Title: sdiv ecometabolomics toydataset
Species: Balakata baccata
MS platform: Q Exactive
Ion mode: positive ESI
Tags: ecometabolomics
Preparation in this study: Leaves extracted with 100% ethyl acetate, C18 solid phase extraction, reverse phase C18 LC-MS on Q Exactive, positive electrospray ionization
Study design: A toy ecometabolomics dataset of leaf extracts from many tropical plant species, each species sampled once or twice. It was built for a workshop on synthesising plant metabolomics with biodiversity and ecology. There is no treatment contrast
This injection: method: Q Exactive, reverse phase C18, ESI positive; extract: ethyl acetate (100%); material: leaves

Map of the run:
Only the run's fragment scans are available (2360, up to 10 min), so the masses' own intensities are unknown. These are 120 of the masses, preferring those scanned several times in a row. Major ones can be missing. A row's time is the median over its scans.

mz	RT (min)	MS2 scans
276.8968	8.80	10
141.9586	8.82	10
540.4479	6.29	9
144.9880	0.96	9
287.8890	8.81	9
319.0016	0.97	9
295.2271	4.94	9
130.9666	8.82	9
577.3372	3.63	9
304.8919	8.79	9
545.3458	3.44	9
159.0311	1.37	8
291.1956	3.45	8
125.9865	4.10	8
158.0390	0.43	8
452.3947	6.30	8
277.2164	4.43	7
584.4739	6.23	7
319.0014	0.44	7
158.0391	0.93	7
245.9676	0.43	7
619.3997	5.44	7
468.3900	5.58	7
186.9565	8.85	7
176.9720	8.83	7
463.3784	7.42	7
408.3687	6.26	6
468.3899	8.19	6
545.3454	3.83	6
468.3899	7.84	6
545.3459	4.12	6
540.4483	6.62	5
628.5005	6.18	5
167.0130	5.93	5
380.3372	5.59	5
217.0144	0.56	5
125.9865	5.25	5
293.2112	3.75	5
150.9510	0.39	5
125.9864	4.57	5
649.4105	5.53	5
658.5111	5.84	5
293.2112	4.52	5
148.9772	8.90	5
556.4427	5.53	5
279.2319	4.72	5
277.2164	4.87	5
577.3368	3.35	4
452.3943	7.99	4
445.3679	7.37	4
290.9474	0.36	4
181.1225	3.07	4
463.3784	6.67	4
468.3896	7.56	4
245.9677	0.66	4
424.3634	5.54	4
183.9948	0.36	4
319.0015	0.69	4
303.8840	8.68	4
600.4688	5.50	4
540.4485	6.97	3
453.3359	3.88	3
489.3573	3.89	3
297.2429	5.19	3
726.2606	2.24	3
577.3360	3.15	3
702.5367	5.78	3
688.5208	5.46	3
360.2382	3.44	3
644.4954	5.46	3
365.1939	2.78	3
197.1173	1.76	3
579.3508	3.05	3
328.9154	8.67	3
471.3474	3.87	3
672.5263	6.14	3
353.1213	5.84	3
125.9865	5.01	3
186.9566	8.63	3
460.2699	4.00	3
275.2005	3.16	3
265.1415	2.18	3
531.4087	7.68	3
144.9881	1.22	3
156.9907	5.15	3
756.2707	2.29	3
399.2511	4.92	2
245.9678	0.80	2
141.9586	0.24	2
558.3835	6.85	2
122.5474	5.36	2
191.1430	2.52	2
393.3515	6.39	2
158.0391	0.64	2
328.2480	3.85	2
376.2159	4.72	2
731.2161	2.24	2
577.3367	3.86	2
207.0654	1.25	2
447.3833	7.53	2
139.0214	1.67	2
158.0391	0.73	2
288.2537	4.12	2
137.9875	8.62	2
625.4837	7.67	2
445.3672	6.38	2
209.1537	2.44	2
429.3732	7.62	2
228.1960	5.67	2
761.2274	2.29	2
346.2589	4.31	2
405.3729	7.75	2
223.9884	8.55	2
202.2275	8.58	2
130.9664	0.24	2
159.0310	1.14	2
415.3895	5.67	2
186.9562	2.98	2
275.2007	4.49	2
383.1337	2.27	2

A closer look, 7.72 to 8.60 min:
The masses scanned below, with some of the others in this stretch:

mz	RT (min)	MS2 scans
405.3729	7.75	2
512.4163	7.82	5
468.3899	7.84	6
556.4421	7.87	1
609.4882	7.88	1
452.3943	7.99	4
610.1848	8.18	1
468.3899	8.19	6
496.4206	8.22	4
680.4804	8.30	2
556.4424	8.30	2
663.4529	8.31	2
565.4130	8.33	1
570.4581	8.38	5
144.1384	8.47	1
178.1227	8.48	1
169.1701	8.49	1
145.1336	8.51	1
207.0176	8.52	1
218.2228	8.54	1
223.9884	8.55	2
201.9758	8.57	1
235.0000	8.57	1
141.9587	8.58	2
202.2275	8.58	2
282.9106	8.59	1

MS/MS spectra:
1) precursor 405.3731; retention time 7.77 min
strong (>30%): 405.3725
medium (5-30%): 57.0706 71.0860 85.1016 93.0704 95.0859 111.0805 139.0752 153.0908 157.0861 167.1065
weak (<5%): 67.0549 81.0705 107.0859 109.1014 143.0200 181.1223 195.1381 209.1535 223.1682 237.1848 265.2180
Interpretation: Best ion formula, uncertain: C27H49O2+. This scan alone may not settle the call. Estimated probability 0.59.
Peaks: 57.0706 C4H9+ | 67.0549 C5H7+ | 71.0860 C5H11+ | 81.0705 C6H9+ | 85.1016 C6H13+ | 93.0704 C7H9+ | 95.0859 C7H11+ | 107.0859 C8H11+ | 109.1014 C8H13+ | 111.0805 C7H11O+ | 139.0752 C8H11O2+ | 153.0908 C9H13O2+ | 167.1065 C10H15O2+ | 181.1223 C11H17O2+ | 195.1381 C12H19O2+ | 209.1535 C13H21O2+ | 237.1848 C15H25O2+ | 265.2180 C17H29O2+ | 405.3725 C27H49O2+ (precursor)

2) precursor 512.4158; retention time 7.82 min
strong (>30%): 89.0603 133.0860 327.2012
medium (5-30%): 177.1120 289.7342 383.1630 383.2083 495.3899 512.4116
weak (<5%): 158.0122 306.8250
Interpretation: C26H58NO8+; most likely C26H54O8 as [M+NH4]+. No structure assigned. Estimated probability 0.94. Likely class: Organooxygen compounds.
Peaks: 89.0603 C4H9O2+ | 133.0860 C6H13O3+ | 177.1120 C8H17O4+ | 327.2012 C14H31O8+ | 495.3899 C26H55O8+ (loss of NH3) | 512.4116 C26H58NO8+ (precursor)

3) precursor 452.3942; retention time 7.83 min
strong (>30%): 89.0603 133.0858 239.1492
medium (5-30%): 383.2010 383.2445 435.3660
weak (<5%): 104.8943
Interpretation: Likely CCCCCCCCCCCCCCOCCOCCOCCOCCOCCO or a close isomer (C24H50O6, [M+NH4]+). Estimated probability 0.73. Likely class: Organooxygen compounds.
Peaks: 239.1492 C10H23O6+

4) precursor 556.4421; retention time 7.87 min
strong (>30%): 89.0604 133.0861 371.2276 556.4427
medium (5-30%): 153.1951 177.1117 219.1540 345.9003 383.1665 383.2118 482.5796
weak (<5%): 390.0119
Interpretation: Tentatively Octaethylene glycol monododecyl ether, CCCCCCCCCCCCOCCOCCOCCOCCOCCOCCOCCOCCO or a related isomer (C28H58O9, [M+NH4]+). Estimated probability 0.52. Likely class: Organooxygen compounds.
Peaks: 89.0604 C4H9O2+ | 133.0861 C6H13O3+ | 177.1117 C8H17O4+ | 371.2276 C16H35O9+ | 556.4427 C28H62NO9+ (precursor)
Structure candidates for C28H58O9 [M+NH4]+, most likely first: Octaethylene glycol monododecyl ether, CCCCCCCCCCCCOCCOCCOCCOCCOCCOCCOCCOCCO: 0.42 | not listed: 0.58

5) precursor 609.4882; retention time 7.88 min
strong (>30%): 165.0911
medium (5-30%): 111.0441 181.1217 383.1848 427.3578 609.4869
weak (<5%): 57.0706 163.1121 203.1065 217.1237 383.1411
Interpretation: Ion formula C40H65O4+; adduct and structure open. Estimated probability 0.92.
Peaks: 111.0441 C6H7O2+ | 165.0911 C10H13O2+ | 181.1217 C11H17O2+ | 427.3578 C29H47O2+ | 609.4869 C40H65O4+ (precursor)

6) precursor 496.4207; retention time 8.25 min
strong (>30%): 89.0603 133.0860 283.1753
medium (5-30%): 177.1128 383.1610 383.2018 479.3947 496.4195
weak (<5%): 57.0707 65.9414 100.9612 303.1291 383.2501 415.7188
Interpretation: C26H58NO7+; most likely C26H54O7 as [M+NH4]+. No structure assigned. Estimated probability 0.89.
Peaks: 283.1753 C12H27O7+ | 479.3947 C26H55O7+ (loss of NH3) | 496.4195 C26H58NO7+ (precursor)

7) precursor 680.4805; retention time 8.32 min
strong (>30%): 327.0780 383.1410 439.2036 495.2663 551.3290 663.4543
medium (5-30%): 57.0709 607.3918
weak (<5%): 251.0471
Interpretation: [M+NH4]+ of C42H63O4P, probably Tris(2,4-di-tert-butylphenyl)phosphate, CC(C)(C)c1ccc(OP(=O)(Oc2ccc(C(C)(C)C)cc2C(C)(C)C)Oc2ccc(C(C)(C)C)cc2C(C)(C)C)c(C(C)(C)C)c1. Estimated probability 0.84. Likely class: Organic phosphoric acids and derivatives.
Peaks: 57.0709 C4H9+ | 327.0780 C18H16O4P+ | 383.1410 C22H24O4P+ | 439.2036 C26H32O4P+ | 495.2663 C30H40O4P+ | 551.3290 C34H48O4P+ | 607.3918 C38H56O4P+ (loss of C4H11N) | 663.4543 C42H64O4P+ (loss of NH3)
Structure candidates for C42H63O4P [M+NH4]+, most likely first: Tris(2,4-di-tert-butylphenyl)phosphate, CC(C)(C)c1ccc(OP(=O)(Oc2ccc(C(C)(C)C)cc2C(C)(C)C)Oc2ccc(C(C)(C)C)cc2C(C)(C)C)c(C(C)(C)C)c1: 0.84 | not listed: 0.16

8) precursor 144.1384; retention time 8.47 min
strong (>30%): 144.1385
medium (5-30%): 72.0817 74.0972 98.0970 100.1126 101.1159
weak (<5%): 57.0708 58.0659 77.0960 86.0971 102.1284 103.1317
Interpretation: C8H18NO+; most likely C8H17NO as [M+H]+. No structure assigned. Estimated probability 0.91.
Peaks: 57.0708 C4H9+ (loss of C4H9NO) | 58.0659 C3H8N+ (loss of C5H10O) | 72.0817 C4H10N+ (loss of C4H8O) | 74.0972 C4H12N+ (loss of C4H6O) | 86.0971 C5H12N+ (loss of C3H6O) | 98.0970 C6H12N+ (loss of C2H6O) | 100.1126 C6H14N+ (loss of C2H4O) | 102.1284 C6H16N+ (loss of C2H2O) | 144.1385 C8H18NO+ (precursor)
Structure candidates for C8H17NO [M+H]+, most likely first: 3-(diethylamino)butan-2-one, CCN(CC)C(C)C(C)=O: 0.26 | not listed: 0.74

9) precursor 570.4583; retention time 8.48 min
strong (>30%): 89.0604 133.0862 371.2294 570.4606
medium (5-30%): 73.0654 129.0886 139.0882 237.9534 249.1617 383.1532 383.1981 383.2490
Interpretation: C29H64NO9+; most likely C29H60O9 as [M+NH4]+. No structure assigned. Estimated probability 0.89. Likely class: Organooxygen compounds. This scan alone may not settle the call.
Peaks: 73.0654 C4H9O+ | 89.0604 C4H9O2+ | 133.0862 C6H13O3+ | 371.2294 C16H35O9+ | 570.4606 C29H64NO9+ (precursor)
Structure candidates for C29H60O9 [M+NH4]+, most likely first: CCCCCCCCCCCC(C)OCCOCCOCCOCCOCCOCCOCCOCCO: 0.23 | CCCCCCCCCCCCCOCCOCCOCCOCCOCCOCCOCCOCCO: 0.13 | CCCCCCCCCCC(CC)OCCOCCOCCOCCOCCOCCOCCOCCO (in silico): 0.03 | CCCCCCC(CCCCCC)OCCOCCOCCOCCOCCOCCOCCOCCO (in silico): 0.03 | not listed: 0.58

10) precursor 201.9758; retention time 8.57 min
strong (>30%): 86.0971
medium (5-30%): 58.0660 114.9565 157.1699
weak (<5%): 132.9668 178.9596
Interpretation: Reads as inorganic or metal-containing ion. Estimated probability 0.80.

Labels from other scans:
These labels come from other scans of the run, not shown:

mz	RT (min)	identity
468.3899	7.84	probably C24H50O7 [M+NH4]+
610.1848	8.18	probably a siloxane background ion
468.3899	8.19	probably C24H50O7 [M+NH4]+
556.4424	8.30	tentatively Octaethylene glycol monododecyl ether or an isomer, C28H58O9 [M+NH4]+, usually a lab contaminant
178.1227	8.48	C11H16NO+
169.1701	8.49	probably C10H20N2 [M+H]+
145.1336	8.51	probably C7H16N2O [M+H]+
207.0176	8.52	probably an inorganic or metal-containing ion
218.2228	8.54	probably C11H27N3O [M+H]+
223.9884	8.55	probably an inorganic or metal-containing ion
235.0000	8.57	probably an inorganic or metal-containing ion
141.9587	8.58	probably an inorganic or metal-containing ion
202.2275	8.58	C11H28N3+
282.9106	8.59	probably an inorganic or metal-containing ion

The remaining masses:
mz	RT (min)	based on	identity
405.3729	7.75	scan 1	tentatively C27H49O2+
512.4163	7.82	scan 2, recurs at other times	probably C26H54O8 [M+NH4]+ (perhaps background, or a peak's tail)
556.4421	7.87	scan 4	tentatively Octaethylene glycol monododecyl ether or an isomer, C28H58O9 [M+NH4]+, usually a lab contaminant
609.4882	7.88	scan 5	C40H65O4+
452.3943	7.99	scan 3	likely CCCCCCCCCCCCCCOCCOCCOCCOCCOCCO or an isomer, C24H50O6 [M+NH4]+, usually a lab contaminant
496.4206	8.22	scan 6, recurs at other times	probably C26H54O7 [M+NH4]+ (perhaps background, or a peak's tail)
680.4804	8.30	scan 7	likely Tris(2,4-di-tert-butylphenyl)phosphate, C42H63O4P [M+NH4]+, usually a lab contaminant
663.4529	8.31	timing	probably [M+H]+ of the molecule that gives 680.4804 (likely Tris(2,4-di-tert-butylphenyl)phosphate), usually a lab contaminant
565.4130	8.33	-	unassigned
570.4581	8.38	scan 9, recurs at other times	probably C29H60O9 [M+NH4]+ (perhaps background, or a peak's tail)
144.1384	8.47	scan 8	probably C8H17NO [M+H]+
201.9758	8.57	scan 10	probably an inorganic or metal-containing ion

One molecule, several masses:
- At 8.30 min, 2 masses probably come from one molecule, likely Tris(2,4-di-tert-butylphenyl)phosphate (C42H63O4P), usually a lab contaminant: 680.4804 [M+NH4]+ and 663.4529 [M+H]+.